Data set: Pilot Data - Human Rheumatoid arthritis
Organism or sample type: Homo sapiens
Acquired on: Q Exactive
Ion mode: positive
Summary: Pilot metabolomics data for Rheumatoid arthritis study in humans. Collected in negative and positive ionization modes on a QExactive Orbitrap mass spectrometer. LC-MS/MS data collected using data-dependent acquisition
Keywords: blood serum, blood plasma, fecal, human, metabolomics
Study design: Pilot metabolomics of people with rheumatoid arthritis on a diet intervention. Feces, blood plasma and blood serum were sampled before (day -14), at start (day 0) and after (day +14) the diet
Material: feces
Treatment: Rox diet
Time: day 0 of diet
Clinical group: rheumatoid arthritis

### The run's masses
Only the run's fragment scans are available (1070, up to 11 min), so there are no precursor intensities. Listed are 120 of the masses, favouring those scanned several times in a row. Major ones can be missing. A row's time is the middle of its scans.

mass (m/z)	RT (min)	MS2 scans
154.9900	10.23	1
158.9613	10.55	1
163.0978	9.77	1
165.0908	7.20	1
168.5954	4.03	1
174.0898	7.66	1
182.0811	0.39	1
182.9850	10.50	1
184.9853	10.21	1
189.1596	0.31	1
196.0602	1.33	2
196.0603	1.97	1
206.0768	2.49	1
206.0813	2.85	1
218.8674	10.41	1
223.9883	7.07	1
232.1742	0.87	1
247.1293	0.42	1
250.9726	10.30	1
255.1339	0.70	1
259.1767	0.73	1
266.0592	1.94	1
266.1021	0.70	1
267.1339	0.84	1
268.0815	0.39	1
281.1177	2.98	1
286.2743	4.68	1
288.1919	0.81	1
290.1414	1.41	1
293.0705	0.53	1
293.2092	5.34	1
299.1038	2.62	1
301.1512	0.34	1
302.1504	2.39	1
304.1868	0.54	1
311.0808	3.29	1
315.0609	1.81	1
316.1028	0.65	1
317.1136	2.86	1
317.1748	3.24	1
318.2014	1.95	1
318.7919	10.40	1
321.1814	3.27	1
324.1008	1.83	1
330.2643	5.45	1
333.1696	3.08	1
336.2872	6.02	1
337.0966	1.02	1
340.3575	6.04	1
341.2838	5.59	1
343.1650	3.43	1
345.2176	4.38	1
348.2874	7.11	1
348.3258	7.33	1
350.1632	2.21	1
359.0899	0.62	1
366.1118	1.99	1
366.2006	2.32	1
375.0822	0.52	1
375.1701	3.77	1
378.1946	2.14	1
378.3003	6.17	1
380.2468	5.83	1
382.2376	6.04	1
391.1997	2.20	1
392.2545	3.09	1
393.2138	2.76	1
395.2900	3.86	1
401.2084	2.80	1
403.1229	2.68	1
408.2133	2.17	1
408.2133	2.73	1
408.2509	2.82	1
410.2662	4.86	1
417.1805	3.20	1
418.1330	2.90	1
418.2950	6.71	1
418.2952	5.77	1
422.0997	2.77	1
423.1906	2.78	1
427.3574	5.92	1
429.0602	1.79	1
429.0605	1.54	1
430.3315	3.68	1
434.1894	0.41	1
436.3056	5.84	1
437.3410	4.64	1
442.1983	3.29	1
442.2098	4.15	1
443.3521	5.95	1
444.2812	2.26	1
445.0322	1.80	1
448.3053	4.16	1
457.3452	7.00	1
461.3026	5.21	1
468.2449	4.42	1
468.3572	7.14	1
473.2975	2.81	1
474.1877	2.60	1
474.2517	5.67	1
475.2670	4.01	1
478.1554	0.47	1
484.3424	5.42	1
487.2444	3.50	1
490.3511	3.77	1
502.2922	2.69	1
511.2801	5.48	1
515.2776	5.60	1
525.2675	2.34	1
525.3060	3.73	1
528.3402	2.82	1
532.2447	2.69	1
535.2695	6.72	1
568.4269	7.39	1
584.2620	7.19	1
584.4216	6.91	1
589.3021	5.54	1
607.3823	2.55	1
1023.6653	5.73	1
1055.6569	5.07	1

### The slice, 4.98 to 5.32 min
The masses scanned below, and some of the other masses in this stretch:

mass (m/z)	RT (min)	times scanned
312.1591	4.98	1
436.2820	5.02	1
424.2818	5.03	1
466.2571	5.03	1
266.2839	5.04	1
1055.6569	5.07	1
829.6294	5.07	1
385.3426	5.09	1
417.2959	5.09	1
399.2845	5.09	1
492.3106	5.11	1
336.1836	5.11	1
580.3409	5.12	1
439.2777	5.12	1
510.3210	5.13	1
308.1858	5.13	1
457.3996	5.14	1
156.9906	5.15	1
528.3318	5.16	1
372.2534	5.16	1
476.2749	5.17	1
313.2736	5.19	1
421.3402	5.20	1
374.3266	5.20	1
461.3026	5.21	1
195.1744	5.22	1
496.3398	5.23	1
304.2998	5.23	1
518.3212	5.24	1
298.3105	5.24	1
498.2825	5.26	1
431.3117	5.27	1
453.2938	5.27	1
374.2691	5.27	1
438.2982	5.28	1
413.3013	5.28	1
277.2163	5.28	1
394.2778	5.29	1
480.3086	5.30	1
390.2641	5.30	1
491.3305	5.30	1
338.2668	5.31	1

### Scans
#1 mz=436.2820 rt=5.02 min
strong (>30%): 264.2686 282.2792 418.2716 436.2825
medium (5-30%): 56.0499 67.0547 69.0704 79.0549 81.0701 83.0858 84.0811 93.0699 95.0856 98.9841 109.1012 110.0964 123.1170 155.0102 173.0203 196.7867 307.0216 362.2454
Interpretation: Probably LPE O-16:2, C21H42NO6P, as [M+H]+.
Peak formulas, by exact mass: 436.2825 = C21H43NO6P+ (precursor) | 418.2716 = C21H41NO5P+ (H2O lost) | 362.2454 = C18H37NO4P+ (C3H6O2 lost) | 282.2792 = C18H36NO+ | 264.2686 = C18H34N+ | 173.0203 = C3H10O6P+ | 155.0102 = C3H8O5P+ | 123.1170 = C9H15+ | 110.0964 = C7H12N+ | 109.1012 = C8H13+ | 98.9841 = H4O4P+ | 95.0856 = C7H11+ | 93.0699 = C7H9+ | 84.0811 = C5H10N+ | 83.0858 = C6H11+ | 81.0701 = C6H9+ | 79.0549 = C6H7+ | 69.0704 = C5H9+ | 67.0547 = C5H7+ | 56.0499 = C3H6N+

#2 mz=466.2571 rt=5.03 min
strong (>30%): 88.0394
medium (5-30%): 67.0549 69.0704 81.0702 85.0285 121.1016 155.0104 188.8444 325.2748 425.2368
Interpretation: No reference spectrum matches. Formula candidates: C21H41NO8P+ 0.24. Low-mass fragments fit 121.1016 C9H13+, 88.0394 C3H6NO2+, 85.0285 C4H5O2+, 81.0702 C6H9+, 69.0704 C5H9+.

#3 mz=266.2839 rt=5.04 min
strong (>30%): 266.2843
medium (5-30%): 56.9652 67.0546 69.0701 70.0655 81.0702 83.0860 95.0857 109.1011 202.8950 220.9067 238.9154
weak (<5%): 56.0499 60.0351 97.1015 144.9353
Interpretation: C18H36N+; most likely C18H35N as [M+H]+. No structure assigned.
Chance of each structure for C18H35N [M+H]+: octadeca-9,12-dien-1-amine, CCCCCC=CCC=CCCCCCCCCN 28% | other 72%
Peak formulas, by exact mass: 266.2843 = C18H36N+ (precursor) | 109.1011 = C8H13+ | 97.1015 = C7H13+ | 95.0857 = C7H11+ | 83.0860 = C6H11+ | 81.0702 = C6H9+ | 70.0655 = C4H8N+ | 69.0701 = C5H9+ | 67.0546 = C5H7+ | 56.0499 = C3H6N+

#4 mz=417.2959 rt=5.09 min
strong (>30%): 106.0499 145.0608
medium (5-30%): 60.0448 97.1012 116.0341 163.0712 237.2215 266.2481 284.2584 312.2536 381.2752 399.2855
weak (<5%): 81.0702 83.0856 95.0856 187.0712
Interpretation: C21H41N2O6+; most likely C21H40N2O6 as [M+H]+. No structure assigned. Class: Carboxylic acids and derivatives.
Chance of each structure for C21H40N2O6 [M+H]+: CCCCCCCCCCCCCC(O)CC(=O)NCC(=O)NC(CO)C(=O)O (in silico) 15% | CC(C)CCCCCCCCCCC(O)CC(=O)NCC(=O)NC(CO)C(=O)O (in silico) 6% | other 79%
Peak formulas, by exact mass: 399.2855 = C21H39N2O5+ (H2O lost) | 381.2752 = C21H37N2O4+ (2 H2O lost) | 312.2536 = C18H34NO3+ | 284.2584 = C17H34NO2+ | 266.2481 = C17H32NO+ | 237.2215 = C16H29O+ | 187.0712 = C7H11N2O4+ | 163.0712 = C5H11N2O4+ | 145.0608 = C5H9N2O3+ | 116.0341 = C4H6NO3+ | 106.0499 = C3H8NO3+ | 97.1012 = C7H13+ | 95.0856 = C7H11+ | 83.0856 = C6H11+ | 81.0702 = C6H9+ | 60.0448 = C2H6NO+

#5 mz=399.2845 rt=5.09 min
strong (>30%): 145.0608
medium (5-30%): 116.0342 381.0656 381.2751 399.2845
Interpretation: Comes out with scan 4, and together they fit one molecule, C21H40N2O6, as [M+H]+ there and [M+H-H2O]+ here. So this ion is probably C21H39N2O5+.
Peak formulas, by exact mass: 399.2845 = C21H39N2O5+ (precursor) | 381.2751 = C21H37N2O4+ (H2O lost) | 145.0608 = C5H9N2O3+ | 116.0342 = C4H6NO3+

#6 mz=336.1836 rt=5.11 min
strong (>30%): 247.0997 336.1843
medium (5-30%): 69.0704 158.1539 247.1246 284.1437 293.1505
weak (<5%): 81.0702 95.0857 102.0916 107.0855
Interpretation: [M+H]+ of C18H26ClN3O, probably Hydroxychloroquine, CCN(CCO)CCCC(C)Nc1ccnc2cc(Cl)ccc12.
Chance of each structure for C18H26ClN3O [M+H]+: Hydroxychloroquine, CCN(CCO)CCCC(C)Nc1ccnc2cc(Cl)ccc12 74% | CC[N+]([O-])(CC)CCCC(C)Nc1ccnc2cc(Cl)ccc12 9% | other 17%
Peak formulas, by exact mass: 336.1843 = C18H27ClN3O+ (precursor) | 247.1246 = C16H20Cl+ (C2H7N3O lost) | 247.0997 = C14H16ClN2+ (C4H11NO lost) | 158.1539 = C9H20NO+ | 107.0855 = C8H11+ | 102.0916 = C5H12NO+ | 95.0857 = C7H11+ | 81.0702 = C6H9+ | 69.0704 = C5H9+

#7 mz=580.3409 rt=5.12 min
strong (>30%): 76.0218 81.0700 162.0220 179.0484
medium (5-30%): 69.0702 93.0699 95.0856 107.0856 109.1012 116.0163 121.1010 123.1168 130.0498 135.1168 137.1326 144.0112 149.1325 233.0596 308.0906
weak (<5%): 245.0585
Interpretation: Best ion formula, uncertain: C30H50N3O6S+.
Peak formulas, by exact mass: 308.0906 = C10H18N3O6S+ | 245.0585 = C9H13N2O4S+ | 162.0220 = C5H8NO3S+ | 149.1325 = C11H17+ | 144.0112 = C5H6NO2S+ | 137.1326 = C10H17+ | 135.1168 = C10H15+ | 130.0498 = C5H8NO3+ | 123.1168 = C9H15+ | 121.1010 = C9H13+ | 116.0163 = C4H6NOS+ | 109.1012 = C8H13+ | 107.0856 = C8H11+ | 95.0856 = C7H11+ | 93.0699 = C7H9+ | 81.0700 = C6H9+ | 76.0218 = C2H6NS+ | 69.0702 = C5H9+

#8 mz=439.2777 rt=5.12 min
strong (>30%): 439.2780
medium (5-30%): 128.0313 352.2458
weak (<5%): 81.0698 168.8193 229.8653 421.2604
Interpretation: Elutes with scan 4, and the two masses fit one molecule, C21H40N2O6, as [M+H]+ there and [M+Na]+ here. The ion is then C21H40N2NaO6+.
Chance of each structure for C21H40N2O6 [M+Na]+: CCCCCCCCCCCCCC(O)CC(=O)NCC(=O)NC(CO)C(=O)O (in silico) 7% | CC(C)CCCCCCCCCCC(O)CC(=O)NCC(=O)NC(CO)C(=O)O (in silico) 5% | other 88%
Peak formulas, by exact mass: 439.2780 = C21H40N2NaO6+ (precursor) | 352.2458 = C18H35NNaO4+ (C3H5NO2 lost) | 128.0313 = C3H7NNaO3+ | 81.0698 = C6H9+

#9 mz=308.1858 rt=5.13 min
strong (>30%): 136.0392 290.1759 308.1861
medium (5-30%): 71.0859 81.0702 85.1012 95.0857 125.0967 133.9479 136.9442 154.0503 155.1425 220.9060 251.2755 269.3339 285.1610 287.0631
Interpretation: [M+H]+ of C17H25NO4; best candidate, uncertain: 5-(decanoylamino)-2-hydroxybenzoic acid, CCCCCCCCCC(=O)Nc1ccc(O)c(C(=O)O)c1.
Chance of each structure for C17H25NO4 [M+H]+: 5-(decanoylamino)-2-hydroxybenzoic acid, CCCCCCCCCC(=O)Nc1ccc(O)c(C(=O)O)c1 66% | other 34%
Peak formulas, by exact mass: 308.1861 = C17H26NO4+ (precursor) | 290.1759 = C17H24NO3+ (H2O lost) | 155.1425 = C10H19O+ | 154.0503 = C7H8NO3+ | 136.0392 = C7H6NO2+ | 125.0967 = C8H13O+ | 95.0857 = C7H11+ | 85.1012 = C6H13+ | 81.0702 = C6H9+ | 71.0859 = C5H11+

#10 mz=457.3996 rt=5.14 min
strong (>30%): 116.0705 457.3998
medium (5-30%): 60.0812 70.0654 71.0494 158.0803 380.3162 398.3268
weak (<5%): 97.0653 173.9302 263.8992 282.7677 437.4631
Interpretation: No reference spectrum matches. Formula candidates: C26H53N2O4+ 0.71. Top candidate: [M+H]+ of C26H52N2O4. Under C26H53N2O4+: fragment formulas: 398.3268 C23H44NO4+, 380.3162 C23H42NO3+, 158.0803 C7H12NO3+, 116.0705 C5H10NO2+, 97.0653 C6H9O+, 71.0494 C4H7O+, 70.0654 C4H8N+, 60.0812 C3H10N+. Neutral losses: C3H9N to 398.3268.

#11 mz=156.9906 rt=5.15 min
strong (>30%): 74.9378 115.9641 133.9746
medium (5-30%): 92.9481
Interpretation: Reads as inorganic or metal-containing ion.

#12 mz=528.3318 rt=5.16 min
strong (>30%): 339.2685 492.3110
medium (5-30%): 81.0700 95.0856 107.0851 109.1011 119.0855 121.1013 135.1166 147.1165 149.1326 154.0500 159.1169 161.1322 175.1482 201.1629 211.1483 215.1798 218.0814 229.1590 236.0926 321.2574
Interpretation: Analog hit: Tyr-DCA | CC(CCC(=O)NC(Cc1ccc(O)cc1)C(=O)O)C1CCC2C3CCC4CC(O)CCC4(C)C3CC(O)C12C | [M+H]+ | delta -28.0313 | -C2H4. Formula C31H45NO6, [M+H]+. The scaffold is a hypothesis.
Peak formulas, by exact mass: 492.3110 = C31H42NO4+ (2 H2O lost) | 339.2685 = C24H35O+ | 321.2574 = C24H33+ | 236.0926 = C12H14NO4+ | 229.1590 = C16H21O+ | 215.1798 = C16H23+ | 211.1483 = C16H19+ | 201.1629 = C15H21+ | 175.1482 = C13H19+ | 161.1322 = C12H17+ | 159.1169 = C12H15+ | 154.0500 = C7H8NO3+ | 149.1326 = C11H17+ | 147.1165 = C11H15+ | 135.1166 = C10H15+ | 121.1013 = C9H13+ | 119.0855 = C9H11+ | 109.1011 = C8H13+ | 107.0851 = C8H11+ | 95.0856 = C7H11+ | 81.0700 = C6H9+

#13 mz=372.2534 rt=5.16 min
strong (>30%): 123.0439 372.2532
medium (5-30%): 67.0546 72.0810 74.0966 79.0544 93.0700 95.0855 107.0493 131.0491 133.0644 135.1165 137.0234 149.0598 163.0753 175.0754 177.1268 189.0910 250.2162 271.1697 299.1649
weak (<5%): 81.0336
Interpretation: The ion is C23H34NO3+. Class: Phenols.
Peak formulas, by exact mass: 372.2532 = C23H34NO3+ (precursor) | 299.1649 = C19H23O3+ (C4H11N lost) | 271.1697 = C18H23O2+ | 250.2162 = C16H28NO+ | 189.0910 = C12H13O2+ | 177.1268 = C12H17O+ | 175.0754 = C11H11O2+ | 163.0753 = C10H11O2+ | 149.0598 = C9H9O2+ | 137.0234 = C7H5O3+ | 135.1165 = C10H15+ | 133.0644 = C9H9O+ | 131.0491 = C9H7O+ | 123.0439 = C7H7O2+ | 107.0493 = C7H7O+ | 95.0855 = C7H11+ | 93.0700 = C7H9+ | 81.0336 = C5H5O+ | 79.0544 = C6H7+ | 74.0966 = C4H12N+ | 72.0810 = C4H10N+ | 67.0546 = C5H7+

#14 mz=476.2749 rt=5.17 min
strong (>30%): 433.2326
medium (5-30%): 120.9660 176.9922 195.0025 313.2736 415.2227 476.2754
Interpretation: [M+Na]+ of LPE 16:0, C21H44NO7P; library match, given at the level the spectrum supports. Branching and the place of the chain on the backbone are not determined.
Peak formulas, by exact mass: 476.2754 = C21H44NNaO7P+ (precursor) | 433.2326 = C19H39NaO7P+ (C2H5N lost) | 415.2227 = C19H37NaO6P+ (C2H7NO lost) | 313.2736 = C19H37O3+ | 195.0025 = C3H9NaO6P+ | 176.9922 = C3H7NaO5P+

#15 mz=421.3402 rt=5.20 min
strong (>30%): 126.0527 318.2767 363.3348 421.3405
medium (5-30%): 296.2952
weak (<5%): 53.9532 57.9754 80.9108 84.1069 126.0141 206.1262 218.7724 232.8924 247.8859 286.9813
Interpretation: [M+Na]+ of C23H46N2O3; probably pendecamaine, CCCCCCCCCCCCCCCC(=O)NCCC[N+](C)(C)CC(=O)[O-] or a near isomer.
Peak formulas, by exact mass: 421.3405 = C23H46N2NaO3+ (precursor) | 363.3348 = C21H44N2NaO+ (C2H2O2 lost) | 318.2767 = C19H37NNaO+ | 296.2952 = C19H38NO+ | 126.0527 = C4H9NNaO2+

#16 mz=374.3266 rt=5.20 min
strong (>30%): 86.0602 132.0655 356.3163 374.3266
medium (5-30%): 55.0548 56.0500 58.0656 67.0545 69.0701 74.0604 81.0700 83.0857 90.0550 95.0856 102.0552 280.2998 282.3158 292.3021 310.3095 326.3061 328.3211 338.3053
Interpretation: C21H44NO4+; most likely C21H43NO4 as [M+H]+. No structure assigned. Class: Carboxylic acids and derivatives.
Chance of each structure for C21H43NO4 [M+H]+: CCCCCCCCCCCCCCCC(O)C(CO)NC(C)C(=O)O (in silico) 20% | other 80%
Peak formulas, by exact mass: 374.3266 = C21H44NO4+ (precursor) | 356.3163 = C21H42NO3+ (H2O lost) | 338.3053 = C21H40NO2+ (2 H2O lost) | 328.3211 = C20H42NO2+ (CH2O2 lost) | 326.3061 = C20H40NO2+ (CH4O2 lost) | 310.3095 = C20H40NO+ (CH2O2 + H2O lost) | 282.3158 = C19H40N+ (C2H4O4 lost) | 280.2998 = C19H38N+ (C2H6O4 lost) | 132.0655 = C5H10NO3+ | 102.0552 = C4H8NO2+ | 95.0856 = C7H11+ | 90.0550 = C3H8NO2+ | 86.0602 = C4H8NO+ | 83.0857 = C6H11+ | 81.0700 = C6H9+ | 74.0604 = C3H8NO+ | 69.0701 = C5H9+ | 67.0545 = C5H7+ | 58.0656 = C3H8N+ | 56.0500 = C3H6N+ | 55.0548 = C4H7+

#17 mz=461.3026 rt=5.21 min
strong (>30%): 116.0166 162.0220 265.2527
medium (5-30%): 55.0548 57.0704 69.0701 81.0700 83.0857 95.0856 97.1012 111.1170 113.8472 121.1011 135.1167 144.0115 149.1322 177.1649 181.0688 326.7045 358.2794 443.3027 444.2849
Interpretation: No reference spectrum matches. No confident formula. Low-mass fragments fit 149.1322 C11H17+, 135.1167 C10H15+, 121.1011 C9H13+, 111.1170 C8H15+, 97.1012 C7H13+, 95.0856 C7H11+, 83.0857 C6H11+, 81.0700 C6H9+, 69.0701 C5H9+, 57.0704 C4H9+, 55.0548 C4H7+.

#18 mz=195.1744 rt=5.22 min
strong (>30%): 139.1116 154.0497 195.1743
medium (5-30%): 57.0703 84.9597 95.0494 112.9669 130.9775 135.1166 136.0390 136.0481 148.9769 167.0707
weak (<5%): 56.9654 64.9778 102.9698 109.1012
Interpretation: C13H23O+; most likely C13H22O as [M+H]+. No structure assigned.
Peak formulas, by exact mass: 195.1743 = C13H23O+ (precursor) | 139.1116 = C9H15O+ (C4H8 lost) | 135.1166 = C10H15+ (C3H8O lost) | 109.1012 = C8H13+ (C5H10O lost) | 95.0494 = C6H7O+ | 57.0703 = C4H9+

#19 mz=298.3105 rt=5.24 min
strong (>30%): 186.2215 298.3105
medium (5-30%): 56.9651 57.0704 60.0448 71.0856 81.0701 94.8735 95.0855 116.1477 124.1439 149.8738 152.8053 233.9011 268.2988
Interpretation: C19H40NO+; most likely C19H39NO as [M+H]+. No structure assigned.
Peak formulas, by exact mass: 298.3105 = C19H40NO+ (precursor) | 186.2215 = C12H28N+ | 95.0855 = C7H11+ | 81.0701 = C6H9+ | 71.0856 = C5H11+ | 60.0448 = C2H6NO+ | 57.0704 = C4H9+

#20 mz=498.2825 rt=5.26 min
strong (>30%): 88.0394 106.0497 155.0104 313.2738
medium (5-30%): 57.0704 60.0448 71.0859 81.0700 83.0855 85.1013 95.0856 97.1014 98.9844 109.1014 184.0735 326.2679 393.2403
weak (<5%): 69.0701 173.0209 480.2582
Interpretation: A weak lead: LPS 16:0, C22H44NO9P, [M+H]+.
Peak formulas, by exact mass: 393.2403 = C19H38O6P+ | 326.2679 = C19H36NO3+ | 313.2738 = C19H37O3+ | 184.0735 = C5H15NO4P+ | 173.0209 = C3H10O6P+ | 155.0104 = C3H8O5P+ | 109.1014 = C8H13+ | 106.0497 = C3H8NO3+ | 98.9844 = H4O4P+ | 97.1014 = C7H13+ | 95.0856 = C7H11+ | 88.0394 = C3H6NO2+ | 85.1013 = C6H13+ | 83.0855 = C6H11+ | 81.0700 = C6H9+ | 71.0859 = C5H11+ | 69.0701 = C5H9+ | 60.0448 = C2H6NO+ | 57.0704 = C4H9+

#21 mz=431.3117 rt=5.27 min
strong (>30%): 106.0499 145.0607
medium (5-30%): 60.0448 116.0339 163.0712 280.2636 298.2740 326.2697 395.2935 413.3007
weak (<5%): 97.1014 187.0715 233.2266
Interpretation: C22H43N2O6+; most likely C22H42N2O6 as [M+H]+. No structure assigned. Class: Carboxylic acids and derivatives.
Peak formulas, by exact mass: 413.3007 = C22H41N2O5+ (H2O lost) | 326.2697 = C19H36NO3+ | 298.2740 = C18H36NO2+ | 280.2636 = C18H34NO+ | 233.2266 = C17H29+ | 187.0715 = C7H11N2O4+ | 163.0712 = C5H11N2O4+ | 145.0607 = C5H9N2O3+ | 116.0339 = C4H6NO3+ | 106.0499 = C3H8NO3+ | 97.1014 = C7H13+ | 60.0448 = C2H6NO+

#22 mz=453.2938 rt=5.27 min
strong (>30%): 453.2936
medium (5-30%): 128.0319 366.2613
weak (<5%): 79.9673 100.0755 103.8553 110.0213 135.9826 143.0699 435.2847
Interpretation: Elutes with scan 21, and the two masses fit one molecule, C22H42N2O6, as [M+H]+ there and [M+Na]+ here. So this ion is probably C22H42N2NaO6+.
Chance of each structure for C22H42N2O6 [M+Na]+: N-3-hydroxy-13-methyl-hexadecanoyl glycyl-serine, CC(C)CCCCCCCCCCCC(O)CC(=O)NCC(=O)NC(CO)C(=O)O 44% | CCCCCCCCCCCCCCC(O)CC(=O)NCC(=O)NC(CO)C(=O)O (in silico) 5% | other 51%
Peak formulas, by exact mass: 453.2936 = C22H42N2NaO6+ (precursor) | 366.2613 = C19H37NNaO4+ (C3H5NO2 lost) | 143.0699 = C7H11O3+ | 128.0319 = C3H7NNaO3+ | 110.0213 = C3H5NNaO2+ | 100.0755 = C5H10NO+

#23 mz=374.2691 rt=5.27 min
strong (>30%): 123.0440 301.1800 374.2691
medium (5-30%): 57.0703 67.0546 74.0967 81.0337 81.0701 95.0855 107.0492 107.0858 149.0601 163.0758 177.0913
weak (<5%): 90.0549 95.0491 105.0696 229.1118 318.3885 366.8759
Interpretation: C23H36NO3+; most likely C23H35NO3 as [M+H]+. No structure assigned.
Chance of each structure for C23H35NO3 [M+H]+: CC(C)CNC(=O)C=CC=CCCCCCCCCc1ccc(O)c(O)c1 (in silico) 20% | other 80%
Peak formulas, by exact mass: 374.2691 = C23H36NO3+ (precursor) | 301.1800 = C19H25O3+ (C4H11N lost) | 177.0913 = C11H13O2+ | 163.0758 = C10H11O2+ | 149.0601 = C9H9O2+ | 123.0440 = C7H7O2+ | 107.0858 = C8H11+ | 107.0492 = C7H7O+ | 105.0696 = C8H9+ | 95.0855 = C7H11+ | 95.0491 = C6H7O+ | 90.0549 = C3H8NO2+ | 81.0701 = C6H9+ | 81.0337 = C5H5O+ | 74.0967 = C4H12N+ | 67.0546 = C5H7+ | 57.0703 = C4H9+

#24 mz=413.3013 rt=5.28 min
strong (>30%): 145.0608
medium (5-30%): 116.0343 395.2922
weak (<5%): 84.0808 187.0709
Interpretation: Appears at about the same time as scan 21, and together they fit one molecule, C22H42N2O6, as [M+H]+ there and [M+H-H2O]+ here. So this ion is probably C22H41N2O5+.
Peak formulas, by exact mass: 187.0709 = C7H11N2O4+ | 145.0608 = C5H9N2O3+ | 116.0343 = C4H6NO3+ | 84.0808 = C5H10N+

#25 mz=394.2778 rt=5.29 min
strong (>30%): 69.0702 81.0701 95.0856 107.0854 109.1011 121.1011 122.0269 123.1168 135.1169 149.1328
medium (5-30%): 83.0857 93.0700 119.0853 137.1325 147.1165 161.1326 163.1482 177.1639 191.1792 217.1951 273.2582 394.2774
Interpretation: [M+H]+ of C23H39NO2S; best candidate, uncertain: S-geranylgeranyl-cysteine, CC(C)=CCCC(C)=CCCC(C)=CCCC(C)=CCSCC(N)C(=O)O.
Chance of each structure for C23H39NO2S [M+H]+: S-geranylgeranyl-cysteine, CC(C)=CCCC(C)=CCCC(C)=CCCC(C)=CCSCC(N)C(=O)O 59% | CC(C)=CCCC(C)=CCC(C=C(C)CCC=C(C)C)SCC(N)C(=O)O 6% | CC(C)=CCCC(C)=CCCC(C)=CCCC(C)=CCNC(CS)C(=O)O 5% | CC(C)=CCCC(C)=CCCC(C)=CCCC(C)=CCOC(=O)C(N)CS 3% | other 27%
Peak formulas, by exact mass: 394.2774 = C23H40NO2S+ (precursor) | 273.2582 = C20H33+ | 217.1951 = C16H25+ | 191.1792 = C14H23+ | 177.1639 = C13H21+ | 163.1482 = C12H19+ | 161.1326 = C12H17+ | 149.1328 = C11H17+ | 147.1165 = C11H15+ | 137.1325 = C10H17+ | 135.1169 = C10H15+ | 123.1168 = C9H15+ | 122.0269 = C3H8NO2S+ | 121.1011 = C9H13+ | 119.0853 = C9H11+ | 109.1011 = C8H13+ | 107.0854 = C8H11+ | 95.0856 = C7H11+ | 93.0700 = C7H9+ | 83.0857 = C6H11+ | 81.0701 = C6H9+ | 69.0702 = C5H9+

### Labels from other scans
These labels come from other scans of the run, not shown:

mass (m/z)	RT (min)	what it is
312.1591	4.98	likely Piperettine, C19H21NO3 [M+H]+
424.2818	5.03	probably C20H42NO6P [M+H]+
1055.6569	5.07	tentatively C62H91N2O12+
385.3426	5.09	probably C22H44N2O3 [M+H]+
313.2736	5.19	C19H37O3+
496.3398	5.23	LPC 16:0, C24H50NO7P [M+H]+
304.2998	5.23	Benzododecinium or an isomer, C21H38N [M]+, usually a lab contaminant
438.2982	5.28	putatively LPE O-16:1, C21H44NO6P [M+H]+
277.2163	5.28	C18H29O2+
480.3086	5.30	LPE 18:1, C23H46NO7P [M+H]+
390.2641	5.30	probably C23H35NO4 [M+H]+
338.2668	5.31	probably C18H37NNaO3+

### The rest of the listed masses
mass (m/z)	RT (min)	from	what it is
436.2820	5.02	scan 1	likely LPE O-16:2, C21H42NO6P [M+H]+
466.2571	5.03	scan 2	unlabelled
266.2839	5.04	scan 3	probably C18H35N [M+H]+
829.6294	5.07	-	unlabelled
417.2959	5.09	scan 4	probably C21H40N2O6 [M+H]+
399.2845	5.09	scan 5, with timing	probably [M+H-H2O]+ of the molecule that gives 417.2959 (C21H40N2O6)
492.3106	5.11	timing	probably [M+H-2H2O]+ of the molecule that gives 528.3318 (C31H45NO6)
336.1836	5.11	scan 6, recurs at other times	likely Hydroxychloroquine, C18H26ClN3O [M+H]+ (perhaps background, or a peak's tail)
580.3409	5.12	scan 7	tentatively C30H50N3O6S+
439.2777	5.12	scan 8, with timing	probably [M+Na]+ of the molecule that gives 417.2959 (C21H40N2O6)
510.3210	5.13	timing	probably [M+H-H2O]+ of the molecule that gives 528.3318 (C31H45NO6)
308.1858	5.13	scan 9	tentatively 5-(decanoylamino)-2-hydroxybenzoic acid, C17H25NO4 [M+H]+
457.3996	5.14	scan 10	unlabelled
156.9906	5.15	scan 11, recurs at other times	probably an inorganic or metal-containing ion (perhaps background, or a peak's tail)
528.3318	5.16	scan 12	probably C31H45NO6 [M+H]+
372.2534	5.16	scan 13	C23H34NO3+
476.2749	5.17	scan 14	putatively LPE 16:0, C21H44NO7P [M+Na]+
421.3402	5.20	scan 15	likely pendecamaine or an isomer, C23H46N2O3 [M+Na]+, usually a lab contaminant
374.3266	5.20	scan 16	probably C21H43NO4 [M+H]+
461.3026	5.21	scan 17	unlabelled
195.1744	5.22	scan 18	probably C13H22O [M+H]+
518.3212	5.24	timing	probably [M+Na]+ of the molecule that gives 496.3398 (LPC 16:0)
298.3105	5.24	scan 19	probably C19H39NO [M+H]+
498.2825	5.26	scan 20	tentatively LPS 16:0, C22H44NO9P [M+H]+
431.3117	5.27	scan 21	probably C22H42N2O6 [M+H]+
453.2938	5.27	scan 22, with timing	probably [M+Na]+ of the molecule that gives 431.3117 (C22H42N2O6)
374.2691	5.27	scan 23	probably C23H35NO3 [M+H]+
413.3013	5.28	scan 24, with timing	probably [M+H-H2O]+ of the molecule that gives 431.3117 (C22H42N2O6)
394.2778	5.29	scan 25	tentatively S-geranylgeranyl-cysteine, C23H39NO2S [M+H]+
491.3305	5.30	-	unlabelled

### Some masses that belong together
- At 5.09 min, 3 masses probably come from one molecule, C21H40N2O6: 417.2959 [M+H]+, 439.2777 [M+Na]+ and 399.2845 [M+H-H2O]+.
- At 5.16 min, 3 masses probably come from one molecule, C31H45NO6: 528.3318 [M+H]+, 510.3210 [M+H-H2O]+ and 492.3106 [M+H-2H2O]+.
- At 5.23 min, 2 masses probably come from one molecule, LPC 16:0 (C24H50NO7P): 496.3398 [M+H]+ and 518.3212 [M+Na]+.
- At 5.27 min, 3 masses probably come from one molecule, C22H42N2O6: 431.3117 [M+H]+, 453.2938 [M+Na]+ and 413.3013 [M+H-H2O]+.